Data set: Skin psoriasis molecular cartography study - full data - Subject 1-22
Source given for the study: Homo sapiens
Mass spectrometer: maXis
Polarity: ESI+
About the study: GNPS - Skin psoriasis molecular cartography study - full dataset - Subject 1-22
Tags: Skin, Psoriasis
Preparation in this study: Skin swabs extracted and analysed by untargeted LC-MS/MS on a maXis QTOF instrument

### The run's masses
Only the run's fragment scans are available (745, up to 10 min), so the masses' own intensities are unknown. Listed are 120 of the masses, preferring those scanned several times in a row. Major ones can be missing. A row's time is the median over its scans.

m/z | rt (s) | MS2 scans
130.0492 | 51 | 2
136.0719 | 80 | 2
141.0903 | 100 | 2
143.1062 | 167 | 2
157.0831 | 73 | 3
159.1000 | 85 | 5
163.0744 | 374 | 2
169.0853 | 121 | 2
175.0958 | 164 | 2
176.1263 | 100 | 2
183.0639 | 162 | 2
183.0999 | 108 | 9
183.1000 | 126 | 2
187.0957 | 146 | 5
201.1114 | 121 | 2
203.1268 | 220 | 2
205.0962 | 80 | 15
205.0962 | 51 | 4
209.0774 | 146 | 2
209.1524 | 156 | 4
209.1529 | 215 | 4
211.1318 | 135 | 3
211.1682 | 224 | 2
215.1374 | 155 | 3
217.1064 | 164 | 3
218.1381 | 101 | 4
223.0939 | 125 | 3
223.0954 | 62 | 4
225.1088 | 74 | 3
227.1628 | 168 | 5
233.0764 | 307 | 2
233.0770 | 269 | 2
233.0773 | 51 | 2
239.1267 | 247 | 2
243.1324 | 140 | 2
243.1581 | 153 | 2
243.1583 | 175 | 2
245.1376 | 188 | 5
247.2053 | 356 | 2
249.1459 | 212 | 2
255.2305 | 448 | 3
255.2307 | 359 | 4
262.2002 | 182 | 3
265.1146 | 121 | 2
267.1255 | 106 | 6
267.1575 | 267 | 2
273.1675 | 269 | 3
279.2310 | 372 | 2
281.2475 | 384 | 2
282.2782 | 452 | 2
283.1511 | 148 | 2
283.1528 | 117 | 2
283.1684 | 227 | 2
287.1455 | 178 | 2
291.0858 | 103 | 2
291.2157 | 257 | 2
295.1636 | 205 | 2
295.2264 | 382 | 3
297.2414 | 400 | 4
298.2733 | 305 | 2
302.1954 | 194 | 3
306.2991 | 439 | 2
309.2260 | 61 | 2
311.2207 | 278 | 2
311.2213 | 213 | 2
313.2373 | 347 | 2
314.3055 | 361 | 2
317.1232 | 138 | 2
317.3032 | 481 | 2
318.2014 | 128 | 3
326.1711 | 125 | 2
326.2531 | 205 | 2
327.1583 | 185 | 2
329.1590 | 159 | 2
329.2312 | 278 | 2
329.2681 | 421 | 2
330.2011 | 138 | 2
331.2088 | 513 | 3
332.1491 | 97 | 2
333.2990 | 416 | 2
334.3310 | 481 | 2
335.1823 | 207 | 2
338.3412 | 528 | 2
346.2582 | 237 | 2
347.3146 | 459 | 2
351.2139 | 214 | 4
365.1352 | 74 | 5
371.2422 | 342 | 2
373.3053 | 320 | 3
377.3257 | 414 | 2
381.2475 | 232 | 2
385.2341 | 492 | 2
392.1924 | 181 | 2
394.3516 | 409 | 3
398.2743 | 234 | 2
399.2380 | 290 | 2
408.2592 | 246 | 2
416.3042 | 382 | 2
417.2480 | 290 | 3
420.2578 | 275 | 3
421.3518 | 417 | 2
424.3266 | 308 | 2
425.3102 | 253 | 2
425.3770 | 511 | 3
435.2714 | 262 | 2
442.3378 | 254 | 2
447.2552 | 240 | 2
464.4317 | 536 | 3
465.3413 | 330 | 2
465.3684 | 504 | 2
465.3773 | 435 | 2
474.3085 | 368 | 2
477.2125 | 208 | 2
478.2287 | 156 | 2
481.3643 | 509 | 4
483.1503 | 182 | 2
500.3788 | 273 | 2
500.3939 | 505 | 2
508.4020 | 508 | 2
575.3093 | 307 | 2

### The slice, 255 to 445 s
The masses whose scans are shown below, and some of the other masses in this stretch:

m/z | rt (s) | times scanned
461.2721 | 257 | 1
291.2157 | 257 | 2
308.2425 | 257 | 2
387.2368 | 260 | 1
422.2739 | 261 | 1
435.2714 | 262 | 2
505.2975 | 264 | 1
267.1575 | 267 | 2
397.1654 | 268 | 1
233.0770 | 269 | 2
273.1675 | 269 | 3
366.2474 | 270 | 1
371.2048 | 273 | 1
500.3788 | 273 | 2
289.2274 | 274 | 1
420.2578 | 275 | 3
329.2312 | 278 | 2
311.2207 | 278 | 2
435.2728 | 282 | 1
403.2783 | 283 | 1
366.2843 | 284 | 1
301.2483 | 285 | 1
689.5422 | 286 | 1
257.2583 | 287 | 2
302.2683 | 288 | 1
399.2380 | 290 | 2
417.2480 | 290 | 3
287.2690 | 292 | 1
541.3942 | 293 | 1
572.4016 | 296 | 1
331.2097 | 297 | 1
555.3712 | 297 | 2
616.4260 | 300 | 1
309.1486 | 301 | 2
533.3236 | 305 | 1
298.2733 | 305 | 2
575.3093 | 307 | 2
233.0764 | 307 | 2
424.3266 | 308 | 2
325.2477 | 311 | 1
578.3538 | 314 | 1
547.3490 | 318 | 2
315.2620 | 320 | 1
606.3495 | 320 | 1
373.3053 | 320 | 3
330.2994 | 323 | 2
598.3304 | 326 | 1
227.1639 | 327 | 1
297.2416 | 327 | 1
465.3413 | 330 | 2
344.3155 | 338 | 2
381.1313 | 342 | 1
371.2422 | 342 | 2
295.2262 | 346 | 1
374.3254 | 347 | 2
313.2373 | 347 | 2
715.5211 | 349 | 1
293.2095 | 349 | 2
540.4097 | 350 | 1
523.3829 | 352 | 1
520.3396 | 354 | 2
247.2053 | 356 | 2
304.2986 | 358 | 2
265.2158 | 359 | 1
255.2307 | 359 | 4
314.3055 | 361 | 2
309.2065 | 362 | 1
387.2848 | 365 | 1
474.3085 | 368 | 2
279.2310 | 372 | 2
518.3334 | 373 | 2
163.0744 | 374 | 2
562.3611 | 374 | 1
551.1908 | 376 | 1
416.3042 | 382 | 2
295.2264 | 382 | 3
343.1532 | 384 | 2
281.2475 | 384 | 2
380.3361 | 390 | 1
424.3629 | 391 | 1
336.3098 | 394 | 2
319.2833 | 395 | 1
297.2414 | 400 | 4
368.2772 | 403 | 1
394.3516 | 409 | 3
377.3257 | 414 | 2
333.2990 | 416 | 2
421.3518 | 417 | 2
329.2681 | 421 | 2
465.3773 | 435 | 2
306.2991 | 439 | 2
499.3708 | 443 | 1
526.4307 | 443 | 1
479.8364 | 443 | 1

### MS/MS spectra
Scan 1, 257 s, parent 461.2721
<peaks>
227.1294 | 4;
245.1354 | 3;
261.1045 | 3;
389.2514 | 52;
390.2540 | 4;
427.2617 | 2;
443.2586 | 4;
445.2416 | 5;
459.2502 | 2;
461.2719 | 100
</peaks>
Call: Tentative composition C21H42NaO9+. Another ion of the same compound would help confirm this. Confidence 0.72.
Assigned peaks:
  443.2586 C21H40NaO8+ loss of H2O
  445.2416 C20H38NaO9+ loss of CH4
  461.2719 C21H42NaO9+ precursor

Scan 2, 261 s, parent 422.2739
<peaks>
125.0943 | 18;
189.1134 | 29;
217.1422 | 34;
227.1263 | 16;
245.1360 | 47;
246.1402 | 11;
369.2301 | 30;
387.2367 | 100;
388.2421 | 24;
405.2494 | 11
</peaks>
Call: The ion is C20H40NO8+. Confidence 1.00. Likely class: Fatty Acyls.
Assigned peaks:
  125.0943 C8H13O+
  189.1134 C12H15NO+•
  217.1422 C11H21O4+
  227.1263 C12H19O4+
  245.1360 C12H21O5+
  387.2367 C20H35O7+ loss of H2O + NH3

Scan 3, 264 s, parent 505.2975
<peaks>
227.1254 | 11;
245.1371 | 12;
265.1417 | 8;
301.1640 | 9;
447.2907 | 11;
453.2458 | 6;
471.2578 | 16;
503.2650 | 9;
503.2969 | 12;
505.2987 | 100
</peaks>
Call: C23H46NaO10+; most likely C23H46O10 as [M+Na]+. No structure assigned. Another ion of the same compound would help confirm this. Confidence 0.86.
Assigned peaks:
  245.1371 C12H21O5+
  265.1417 C15H21O4+

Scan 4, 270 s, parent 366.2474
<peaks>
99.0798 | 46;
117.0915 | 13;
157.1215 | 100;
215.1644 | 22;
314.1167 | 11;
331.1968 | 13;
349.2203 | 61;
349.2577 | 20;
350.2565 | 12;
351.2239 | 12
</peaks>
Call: C17H36NO7+; most likely C17H32O7 as [M+NH4]+. No structure assigned. This scan alone may not settle the call. Confidence 0.88.
Assigned peaks:
  99.0798 C6H11O+
  117.0915 C6H13O2+
  157.1215 C9H17O2+
  215.1644 C12H23O3+
  349.2203 C17H33O7+ loss of NH3

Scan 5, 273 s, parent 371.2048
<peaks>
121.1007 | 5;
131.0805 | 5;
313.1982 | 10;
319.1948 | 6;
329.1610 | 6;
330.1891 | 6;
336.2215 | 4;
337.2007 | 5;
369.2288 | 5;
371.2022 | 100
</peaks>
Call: Comes out with scan 4, and together they fit one molecule, C17H32O7, as [M+NH4]+ there and [M+Na]+ here. So this ion is probably C17H32NaO7+.

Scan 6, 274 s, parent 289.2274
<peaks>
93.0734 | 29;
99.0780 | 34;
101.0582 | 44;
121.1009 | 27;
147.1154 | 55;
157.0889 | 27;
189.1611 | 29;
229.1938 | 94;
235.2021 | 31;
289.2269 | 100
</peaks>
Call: C18H29N2O+; most likely C18H28N2O as [M+H]+. No structure assigned.

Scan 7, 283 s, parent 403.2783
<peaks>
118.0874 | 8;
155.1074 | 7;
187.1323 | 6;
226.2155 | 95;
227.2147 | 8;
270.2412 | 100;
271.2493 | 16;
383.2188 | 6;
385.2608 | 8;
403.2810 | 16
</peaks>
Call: Tentative composition C20H39N2O6+. Confidence 0.67.
Ranked candidates for C20H38N2O6 [M+H]+:
  CCCCCCCCCCCC(=O)N(CCO)CCN(CC(=O)O)CC(=O)O, p=0.28
  CCCCCCCCCCCC(=O)NCCN(CCOCC(=O)O)CC(=O)O, p=0.10
  other, p=0.62
Assigned peaks:
  187.1323 C10H19O3+
  226.2155 C14H28NO+
  270.2412 C16H32NO2+
  403.2810 C20H39N2O6+ precursor

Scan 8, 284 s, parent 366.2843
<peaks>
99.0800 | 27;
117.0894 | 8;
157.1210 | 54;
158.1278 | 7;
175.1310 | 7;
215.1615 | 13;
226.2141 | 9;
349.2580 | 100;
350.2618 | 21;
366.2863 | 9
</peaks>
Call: The ion is C18H40NO6+. Confidence 0.99.
Assigned peaks:
  99.0800 C6H11O+
  117.0894 C6H13O2+
  157.1210 C9H17O2+
  175.1310 C9H19O3+
  349.2580 C18H37O6+ loss of NH3
  366.2863 C18H40NO6+ precursor

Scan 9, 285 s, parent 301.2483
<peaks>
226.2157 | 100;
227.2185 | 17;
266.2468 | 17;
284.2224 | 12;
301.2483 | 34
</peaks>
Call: C16H33N2O3+; most likely C16H32N2O3 as [M+H]+. No structure assigned. Confidence 0.98. Likely class: Carboxylic acids and derivatives.
Ranked candidates for C16H32N2O3 [M+H]+:
  2-[2-(dodecanoylamino)ethylamino]acetic acid, CCCCCCCCCCCC(=O)NCCNCC(=O)O, p=0.15
  other, p=0.85
Assigned peaks:
  226.2157 C14H28NO+ loss of C2H5NO2
  284.2224 C16H30NO3+ loss of NH3
  301.2483 C16H33N2O3+ precursor

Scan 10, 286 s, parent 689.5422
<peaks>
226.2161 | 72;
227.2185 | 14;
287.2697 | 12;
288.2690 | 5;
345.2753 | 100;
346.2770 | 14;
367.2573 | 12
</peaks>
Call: Tentative composition C36H73N4O8+. Confidence 0.86. Likely class: Carboxylic acids and derivatives.
Assigned peaks:
  226.2161 C14H28NO+
  288.2690 C20H34N+
  367.2573 C20H35N2O4+

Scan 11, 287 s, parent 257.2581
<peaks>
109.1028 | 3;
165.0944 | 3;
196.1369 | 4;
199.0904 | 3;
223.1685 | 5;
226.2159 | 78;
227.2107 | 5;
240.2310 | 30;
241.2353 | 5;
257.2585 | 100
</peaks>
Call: C15H33N2O+; most likely C15H32N2O as [M+H]+. No structure assigned. Confidence 0.95.
Assigned peaks:
  226.2159 C14H28NO+ loss of CH5N
  227.2107 C13H27N2O+ loss of C2H6
  240.2310 C15H30NO+ loss of NH3
  257.2585 C15H33N2O+ precursor

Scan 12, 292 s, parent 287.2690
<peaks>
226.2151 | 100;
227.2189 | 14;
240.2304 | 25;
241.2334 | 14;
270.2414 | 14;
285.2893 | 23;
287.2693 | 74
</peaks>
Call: C16H35N2O2+; most likely C16H34N2O2 as [M+H]+. No structure assigned. Confidence 0.95.
Ranked candidates for C16H34N2O2 [M+H]+:
  N-[2-(2-hydroxyethylamino)ethyl]dodecanamide, CCCCCCCCCCCC(=O)NCCNCCO, p=0.47
  N-(2-aminoethyl)-N-(2-hydroxyethyl)dodecanamide, CCCCCCCCCCCC(=O)N(CCN)CCO, p=0.05
  other, p=0.48
Assigned peaks:
  226.2151 C14H28NO+ loss of C2H7NO
  240.2304 C15H30NO+ loss of CH5NO
  270.2414 C16H32NO2+ loss of NH3
  287.2693 C16H35N2O2+ precursor

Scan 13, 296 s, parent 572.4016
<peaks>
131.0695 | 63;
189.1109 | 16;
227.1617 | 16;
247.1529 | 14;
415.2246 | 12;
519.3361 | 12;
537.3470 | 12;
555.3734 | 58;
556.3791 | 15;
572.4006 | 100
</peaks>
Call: C27H58NO11+; most likely C27H54O11 as [M+NH4]+. No structure assigned. This scan alone may not settle the call. Confidence 0.83.
Assigned peaks:
  131.0695 C6H11O3+
  189.1109 C9H17O4+
  227.1617 C13H23O3+
  247.1529 C12H23O5+
  555.3734 C27H55O11+ loss of NH3
  572.4006 C27H58NO11+ precursor

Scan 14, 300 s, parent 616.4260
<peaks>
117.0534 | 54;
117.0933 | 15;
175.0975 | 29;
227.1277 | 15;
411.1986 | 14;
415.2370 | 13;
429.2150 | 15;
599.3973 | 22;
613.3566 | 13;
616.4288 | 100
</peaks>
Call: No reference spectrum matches. No confident formula. Mass differences fit NH3 to 599.3973. Low-mass fragments fit 117.0534 C5H9O3+.

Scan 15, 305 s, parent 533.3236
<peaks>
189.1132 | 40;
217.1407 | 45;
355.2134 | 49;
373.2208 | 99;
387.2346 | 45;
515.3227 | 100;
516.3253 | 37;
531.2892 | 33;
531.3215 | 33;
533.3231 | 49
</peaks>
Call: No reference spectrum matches. No confident formula.

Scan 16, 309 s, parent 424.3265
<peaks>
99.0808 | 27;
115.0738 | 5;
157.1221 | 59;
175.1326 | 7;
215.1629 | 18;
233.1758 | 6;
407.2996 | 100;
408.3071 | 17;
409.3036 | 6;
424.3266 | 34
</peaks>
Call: C21H46NO7+; most likely C21H42O7 as [M+NH4]+. No structure assigned. Confidence 0.94. Likely class: Organooxygen compounds.
Ranked candidates for C21H42O7 [M+NH4]+:
  C=CCOCC(C)OCC(C)OCC(C)OCC(C)OCC(C)OCC(C)O, p=0.48
  1,5,9,13,17,21,25-heptaoxacyclooctacosane, C1COCCCOCCCOCCCOCCCOCCCOCCCOC1, p=0.03
  other, p=0.49
Assigned peaks:
  99.0808 C6H11O+
  115.0738 C6H11O2+
  157.1221 C9H17O2+
  175.1326 C9H19O3+
  215.1629 C12H23O3+
  407.2996 C21H43O7+ loss of NH3
  424.3266 C21H46NO7+ precursor

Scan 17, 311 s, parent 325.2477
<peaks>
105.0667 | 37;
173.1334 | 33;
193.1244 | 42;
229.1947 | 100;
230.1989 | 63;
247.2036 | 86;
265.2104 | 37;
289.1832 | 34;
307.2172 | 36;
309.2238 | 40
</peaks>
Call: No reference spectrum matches. Candidate ion formulas, none certain: C18H33N2O3+, score 0.13.

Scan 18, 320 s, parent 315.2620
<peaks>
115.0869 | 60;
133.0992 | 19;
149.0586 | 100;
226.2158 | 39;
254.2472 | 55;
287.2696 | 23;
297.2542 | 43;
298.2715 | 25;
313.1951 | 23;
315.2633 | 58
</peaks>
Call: Tentative composition C17H35N2O3+. This spectrum alone may not be enough to confirm it. Confidence 0.55.
Ranked candidates for C17H34N2O3 [M+H]+:
  2-[3-(decanoylamino)propyl-dimethylazaniumyl]acetate, CCCCCCCCCC(=O)NCCC[N+](C)(C)CC(=O)[O-], p=0.29
  other, p=0.71
Assigned peaks:
  115.0869 C5H11N2O+
  133.0992 C10H13+
  149.0586 C9H9O2+
  226.2158 C14H28NO+ loss of C3H7NO2
  254.2472 C16H32NO+ loss of CH3NO2
  287.2696 C16H35N2O2+ loss of CO
  297.2542 C17H33N2O2+ loss of H2O
  315.2633 C17H35N2O3+ precursor

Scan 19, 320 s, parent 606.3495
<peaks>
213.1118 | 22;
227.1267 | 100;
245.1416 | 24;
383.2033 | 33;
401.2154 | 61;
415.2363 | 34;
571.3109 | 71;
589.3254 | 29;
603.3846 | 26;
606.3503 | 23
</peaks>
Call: The ion is C29H52NO12+. Confidence 0.98. Likely class: Glycerolipids.
Assigned peaks:
  213.1118 C11H17O4+
  227.1267 C12H19O4+
  245.1416 C15H19NO2+•
  383.2033 C20H31O7+
  401.2154 C20H33O8+
  571.3109 C29H47O11+ loss of H2O + NH3
  606.3503 C29H52NO12+ precursor

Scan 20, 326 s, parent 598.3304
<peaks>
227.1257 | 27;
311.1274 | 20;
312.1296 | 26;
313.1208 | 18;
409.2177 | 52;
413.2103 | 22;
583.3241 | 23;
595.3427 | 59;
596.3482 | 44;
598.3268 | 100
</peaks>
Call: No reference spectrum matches. No confident formula.

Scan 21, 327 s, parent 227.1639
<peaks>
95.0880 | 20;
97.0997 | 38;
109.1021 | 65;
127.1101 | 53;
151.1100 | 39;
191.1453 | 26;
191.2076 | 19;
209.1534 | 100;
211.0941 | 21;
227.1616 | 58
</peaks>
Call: The ion is C13H23O3+.

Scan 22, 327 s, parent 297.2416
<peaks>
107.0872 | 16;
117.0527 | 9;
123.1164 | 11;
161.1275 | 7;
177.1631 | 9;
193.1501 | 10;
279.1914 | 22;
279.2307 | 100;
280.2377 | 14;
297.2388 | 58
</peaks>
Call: The ion is C18H33O3+. Confidence 0.98.
Assigned peaks:
  117.0527 C5H9O3+
  123.1164 C9H15+
  177.1631 C13H21+
  279.2307 C18H31O2+ loss of H2O
  297.2388 C18H33O3+ precursor

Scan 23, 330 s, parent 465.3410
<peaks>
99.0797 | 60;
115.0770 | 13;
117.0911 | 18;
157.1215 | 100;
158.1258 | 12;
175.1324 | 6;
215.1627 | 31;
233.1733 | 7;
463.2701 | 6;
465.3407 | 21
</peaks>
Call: The ion is C24H49O8+. Confidence 0.98.
Assigned peaks:
  99.0797 C6H11O+
  117.0911 C6H13O2+
  157.1215 C9H17O2+
  175.1324 C9H19O3+
  215.1627 C12H23O3+
  233.1733 C12H25O4+
  465.3407 C24H49O8+ precursor

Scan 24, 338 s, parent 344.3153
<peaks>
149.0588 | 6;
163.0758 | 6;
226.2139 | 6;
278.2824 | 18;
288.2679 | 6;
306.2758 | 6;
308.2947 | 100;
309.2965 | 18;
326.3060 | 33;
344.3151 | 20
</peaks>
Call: The ion is C20H42NO3+. Confidence 1.00.
Assigned peaks:
  226.2139 C14H28NO+
  278.2824 C19H36N+
  308.2947 C20H38NO+ loss of 2 H2O
  326.3060 C20H40NO2+ loss of H2O
  344.3151 C20H42NO3+ precursor

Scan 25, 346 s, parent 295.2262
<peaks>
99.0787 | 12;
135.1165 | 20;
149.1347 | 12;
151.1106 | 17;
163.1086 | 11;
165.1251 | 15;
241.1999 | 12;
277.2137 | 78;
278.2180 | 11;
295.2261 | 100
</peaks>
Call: The ion is C18H31O3+. Confidence 0.99.
Assigned peaks:
  99.0787 C6H11O+
  135.1165 C10H15+
  151.1106 C10H15O+
  277.2137 C18H29O2+ loss of H2O
  295.2261 C18H31O3+ precursor

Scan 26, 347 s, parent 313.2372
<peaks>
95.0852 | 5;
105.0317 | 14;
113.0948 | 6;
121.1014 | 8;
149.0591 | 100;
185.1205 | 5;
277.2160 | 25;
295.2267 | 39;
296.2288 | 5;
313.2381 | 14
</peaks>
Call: C18H33O4+; most likely C18H32O4 as [M+H]+. No structure assigned. Confidence 0.79.
Assigned peaks:
  95.0852 C7H11+
  105.0317 C7H5O+
  113.0948 C7H13O+
  121.1014 C9H13+
  149.0591 C9H9O2+
  277.2160 C18H29O2+ loss of 2 H2O
  295.2267 C18H31O3+ loss of H2O
  313.2381 C18H33O4+ precursor

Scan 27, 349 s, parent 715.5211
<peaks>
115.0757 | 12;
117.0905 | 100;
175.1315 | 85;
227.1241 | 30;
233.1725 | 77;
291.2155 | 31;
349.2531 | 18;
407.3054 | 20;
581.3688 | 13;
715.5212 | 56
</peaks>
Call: [M+H]+ of C36H74O13, probably PPG (12), CC(O)COC(C)COC(C)COC(C)COC(C)COC(C)COC(C)COC(C)COC(C)COC(C)COC(C)COC(C)CO. Confidence 0.71. Likely class: Organooxygen compounds.
Ranked candidates for C36H74O13 [M+H]+:
  PPG (12), CC(O)COC(C)COC(C)COC(C)COC(C)COC(C)COC(C)COC(C)COC(C)COC(C)COC(C)COC(C)CO, p=0.71
  other, p=0.29
Assigned peaks:
  115.0757 C6H11O2+
  117.0905 C6H13O2+
  175.1315 C9H19O3+
  233.1725 C12H25O4+
  291.2155 C15H31O5+
  349.2531 C25H33O+
  715.5212 C36H75O13+ precursor

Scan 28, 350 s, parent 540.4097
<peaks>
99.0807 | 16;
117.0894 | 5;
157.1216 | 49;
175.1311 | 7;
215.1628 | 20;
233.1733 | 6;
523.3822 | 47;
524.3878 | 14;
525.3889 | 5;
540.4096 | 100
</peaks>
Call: C27H58NO9+; most likely C27H54O9 as [M+NH4]+. No structure assigned. Confidence 0.93.
Ranked candidates for C27H54O9 [M+NH4]+:
  C=CCOCC(C)OCC(C)OCC(C)OCC(C)OCC(C)OCC(C)OCC(C)OCC(C)O (in silico), p=0.14
  CCC(C)(C)C(=O)OCCCOCCCOCCCOCCCOCCCOCCCOCCCO, p=0.08
  C=CCOC(C)COC(C)COC(C)COC(C)COC(C)COC(C)COC(C)COC(C)CO (in silico), p=0.06
  other, p=0.72
Assigned peaks:
  99.0807 C6H11O+
  117.0894 C6H13O2+
  157.1216 C9H17O2+
  175.1311 C9H19O3+
  215.1628 C12H23O3+
  233.1733 C12H25O4+
  523.3822 C27H55O9+ loss of NH3
  540.4096 C27H58NO9+ precursor

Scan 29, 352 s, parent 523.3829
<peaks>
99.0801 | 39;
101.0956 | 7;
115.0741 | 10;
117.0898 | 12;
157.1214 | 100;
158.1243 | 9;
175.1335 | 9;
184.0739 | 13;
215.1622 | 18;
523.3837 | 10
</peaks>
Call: Elutes with scan 28, and together they fit one molecule, C27H54O9, as [M+NH4]+ there and [M+H]+ here. The ion is then C27H55O9+.
Ranked candidates for C27H54O9 [M+H]+:
  C=CCOCC(C)OCC(C)OCC(C)OCC(C)OCC(C)OCC(C)OCC(C)OCC(C)O (in silico), p=0.14
  C=CCOC(C)COC(C)COC(C)COC(C)COC(C)COC(C)COC(C)COC(C)CO (in silico), p=0.04
  other, p=0.82
Assigned peaks:
  99.0801 C6H11O+
  101.0956 C6H13O+
  115.0741 C6H11O2+
  117.0898 C6H13O2+
  157.1214 C9H17O2+
  215.1622 C12H23O3+
  523.3837 C27H55O9+ precursor

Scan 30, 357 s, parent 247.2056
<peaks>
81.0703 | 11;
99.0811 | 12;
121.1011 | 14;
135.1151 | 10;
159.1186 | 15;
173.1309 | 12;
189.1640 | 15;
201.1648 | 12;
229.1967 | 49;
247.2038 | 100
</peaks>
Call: The ion is C17H27O+.

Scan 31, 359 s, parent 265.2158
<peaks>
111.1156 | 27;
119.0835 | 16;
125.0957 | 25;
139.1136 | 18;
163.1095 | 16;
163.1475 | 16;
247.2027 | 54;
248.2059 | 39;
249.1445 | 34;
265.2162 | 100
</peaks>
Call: The ion is C17H29O2+.

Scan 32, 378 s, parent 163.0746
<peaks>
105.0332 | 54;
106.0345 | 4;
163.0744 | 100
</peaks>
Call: The ion is C10H11O2+. Possibly formed in the source. Confidence 0.93.
Assigned peaks:
  105.0332 C7H5O+ loss of C3H6O
  163.0744 C10H11O2+ precursor

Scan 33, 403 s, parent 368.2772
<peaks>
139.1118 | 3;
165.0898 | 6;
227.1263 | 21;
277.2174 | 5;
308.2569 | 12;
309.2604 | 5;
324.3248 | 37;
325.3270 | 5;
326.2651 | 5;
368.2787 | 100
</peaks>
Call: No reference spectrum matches. No confident formula. Mass differences fit C2H2O to 326.2651. Low-mass fragments fit 139.1118 C9H15O+.

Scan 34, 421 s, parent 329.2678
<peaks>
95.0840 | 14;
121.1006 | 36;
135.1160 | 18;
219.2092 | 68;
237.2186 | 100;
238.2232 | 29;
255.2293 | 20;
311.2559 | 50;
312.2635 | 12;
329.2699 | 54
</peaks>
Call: Level 3: related to MG 18:2, with -C2H2 (-26.0157 Da). Ion C19H37O4+, neutral C19H36O4. Likely change: C2H2 fewer. The link is tentative.
Assigned peaks:
  95.0840 C7H11+
  121.1006 C9H13+
  135.1160 C10H15+
  219.2092 C16H27+
  237.2186 C16H29O+ loss of C3H8O3
  311.2559 C19H35O3+ loss of H2O
  329.2699 C19H37O4+ precursor

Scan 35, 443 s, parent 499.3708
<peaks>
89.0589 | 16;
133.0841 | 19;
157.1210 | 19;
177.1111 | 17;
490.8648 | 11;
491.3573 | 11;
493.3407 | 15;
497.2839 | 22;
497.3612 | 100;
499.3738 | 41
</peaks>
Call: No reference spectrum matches. No confident formula. Low-mass fragments fit 89.0589 C4H9O2+. Often a marker: 89.0589 (polyethylene glycol unit); isomers are possible.

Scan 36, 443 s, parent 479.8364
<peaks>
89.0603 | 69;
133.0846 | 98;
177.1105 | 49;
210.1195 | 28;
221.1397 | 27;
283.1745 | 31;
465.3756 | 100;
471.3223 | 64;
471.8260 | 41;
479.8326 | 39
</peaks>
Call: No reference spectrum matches. No confident formula. Low-mass fragments fit 89.0603 C4H9O2+. Often a marker: 89.0603 (polyethylene glycol unit); isomers are possible.

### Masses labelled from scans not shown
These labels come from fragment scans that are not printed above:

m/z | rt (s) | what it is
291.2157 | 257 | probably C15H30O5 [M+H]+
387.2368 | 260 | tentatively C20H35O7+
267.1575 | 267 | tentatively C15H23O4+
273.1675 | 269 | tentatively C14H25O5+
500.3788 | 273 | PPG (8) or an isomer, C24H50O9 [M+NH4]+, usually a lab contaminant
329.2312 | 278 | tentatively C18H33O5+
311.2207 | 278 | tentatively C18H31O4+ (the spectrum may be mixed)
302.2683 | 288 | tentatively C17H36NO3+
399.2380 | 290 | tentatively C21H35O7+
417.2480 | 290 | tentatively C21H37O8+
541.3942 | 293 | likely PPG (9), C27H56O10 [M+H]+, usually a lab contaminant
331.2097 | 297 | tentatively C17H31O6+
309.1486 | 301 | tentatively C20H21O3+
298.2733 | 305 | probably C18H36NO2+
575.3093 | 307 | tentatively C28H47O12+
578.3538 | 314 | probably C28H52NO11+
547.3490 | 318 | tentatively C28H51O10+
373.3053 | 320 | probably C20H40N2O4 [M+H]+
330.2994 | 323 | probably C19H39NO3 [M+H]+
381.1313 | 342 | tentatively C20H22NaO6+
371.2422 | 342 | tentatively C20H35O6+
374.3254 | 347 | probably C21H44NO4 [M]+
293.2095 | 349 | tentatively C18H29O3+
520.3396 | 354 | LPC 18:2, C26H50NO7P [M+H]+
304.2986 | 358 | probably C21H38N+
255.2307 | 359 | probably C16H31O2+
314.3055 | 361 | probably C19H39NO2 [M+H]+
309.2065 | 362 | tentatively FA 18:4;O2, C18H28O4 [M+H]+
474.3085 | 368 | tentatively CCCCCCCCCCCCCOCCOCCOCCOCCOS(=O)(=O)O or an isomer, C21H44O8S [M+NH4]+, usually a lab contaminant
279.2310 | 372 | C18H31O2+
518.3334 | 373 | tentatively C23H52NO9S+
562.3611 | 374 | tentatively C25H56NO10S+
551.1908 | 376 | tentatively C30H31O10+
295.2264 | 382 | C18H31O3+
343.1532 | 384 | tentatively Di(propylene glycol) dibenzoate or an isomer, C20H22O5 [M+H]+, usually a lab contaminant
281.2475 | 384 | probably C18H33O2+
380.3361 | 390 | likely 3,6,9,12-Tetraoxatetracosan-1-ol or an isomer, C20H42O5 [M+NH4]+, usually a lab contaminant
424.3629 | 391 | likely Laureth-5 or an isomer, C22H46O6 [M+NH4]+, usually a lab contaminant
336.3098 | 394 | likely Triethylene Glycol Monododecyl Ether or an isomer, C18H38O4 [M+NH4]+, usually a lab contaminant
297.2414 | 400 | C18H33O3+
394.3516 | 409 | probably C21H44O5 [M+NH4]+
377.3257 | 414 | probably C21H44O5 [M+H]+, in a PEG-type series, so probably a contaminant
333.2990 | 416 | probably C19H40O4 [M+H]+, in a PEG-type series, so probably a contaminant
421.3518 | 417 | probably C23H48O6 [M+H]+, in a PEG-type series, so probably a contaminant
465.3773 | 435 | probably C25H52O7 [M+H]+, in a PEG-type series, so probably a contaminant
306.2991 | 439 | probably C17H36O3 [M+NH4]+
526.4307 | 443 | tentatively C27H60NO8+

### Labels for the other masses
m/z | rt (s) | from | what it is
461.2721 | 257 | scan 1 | tentatively C21H42NaO9+
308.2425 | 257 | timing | probably [M+NH4]+ of the molecule that gives 291.2157 (C15H30O5)
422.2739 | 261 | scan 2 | C20H40NO8+
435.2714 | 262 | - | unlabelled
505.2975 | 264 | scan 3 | probably C23H46O10 [M+Na]+
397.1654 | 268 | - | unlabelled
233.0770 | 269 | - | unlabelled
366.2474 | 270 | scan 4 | probably C17H32O7 [M+NH4]+
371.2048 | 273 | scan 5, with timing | probably [M+Na]+ of the molecule that gives 366.2474 (C17H32O7)
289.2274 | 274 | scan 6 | probably C18H28N2O [M+H]+
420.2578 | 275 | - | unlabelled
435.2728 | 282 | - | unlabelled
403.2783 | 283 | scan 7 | tentatively C20H39N2O6+
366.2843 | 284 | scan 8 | C18H40NO6+
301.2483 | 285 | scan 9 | probably C16H32N2O3 [M+H]+
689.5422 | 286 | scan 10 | tentatively C36H73N4O8+
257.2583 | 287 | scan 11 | probably C15H32N2O [M+H]+
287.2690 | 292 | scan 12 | probably C16H34N2O2 [M+H]+
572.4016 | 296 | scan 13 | probably C27H54O11 [M+NH4]+
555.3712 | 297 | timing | probably [M+H]+ of the molecule that gives 572.4016 (C27H54O11)
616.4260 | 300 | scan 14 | unlabelled
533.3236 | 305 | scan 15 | unlabelled
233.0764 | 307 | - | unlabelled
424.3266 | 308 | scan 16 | probably C21H42O7 [M+NH4]+
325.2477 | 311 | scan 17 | unlabelled
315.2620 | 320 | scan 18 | tentatively C17H35N2O3+
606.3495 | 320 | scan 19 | C29H52NO12+
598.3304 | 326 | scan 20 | unlabelled
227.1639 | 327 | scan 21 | probably C13H23O3+
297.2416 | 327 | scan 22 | C18H33O3+
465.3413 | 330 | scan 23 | C24H49O8+
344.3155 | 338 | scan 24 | C20H42NO3+
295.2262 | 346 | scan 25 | C18H31O3+
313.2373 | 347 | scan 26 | probably C18H32O4 [M+H]+
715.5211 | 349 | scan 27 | likely PPG (12), C36H74O13 [M+H]+, usually a lab contaminant
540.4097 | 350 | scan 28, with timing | probably [M+NH4]+ of the molecule that gives 523.3829 (C27H54O9)
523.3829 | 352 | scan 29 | probably C27H54O9 [M+H]+
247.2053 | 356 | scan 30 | probably C17H27O+
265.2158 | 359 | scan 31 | probably C17H29O2+
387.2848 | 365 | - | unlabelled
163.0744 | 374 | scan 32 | C10H11O2+
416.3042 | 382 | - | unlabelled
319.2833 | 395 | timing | probably [M+H]+ of the molecule that gives 336.3098 (likely Triethylene Glycol Monododecyl Ether or an isomer), usually a lab contaminant
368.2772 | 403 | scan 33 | unlabelled
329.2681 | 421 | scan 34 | C19H37O4+
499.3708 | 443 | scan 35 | unlabelled
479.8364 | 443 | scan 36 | unlabelled

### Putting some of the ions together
- At 257 s, 2 masses probably come from one molecule, C15H30O5: 291.2157 [M+H]+ and 308.2425 [M+NH4]+.
- At 270 s, 2 masses probably come from one molecule, C17H32O7: 366.2474 [M+NH4]+ and 371.2048 [M+Na]+.
- At 296 s, 2 masses probably come from one molecule, C27H54O11: 572.4016 [M+NH4]+ and 555.3712 [M+H]+.
- At 352 s, 2 masses probably come from one molecule, C27H54O9: 523.3829 [M+H]+ and 540.4097 [M+NH4]+.
- At 394 s, 2 masses probably come from one molecule, likely Triethylene Glycol Monododecyl Ether or an isomer (C18H38O4), usually a lab contaminant: 336.3098 [M+NH4]+ and 319.2833 [M+H]+.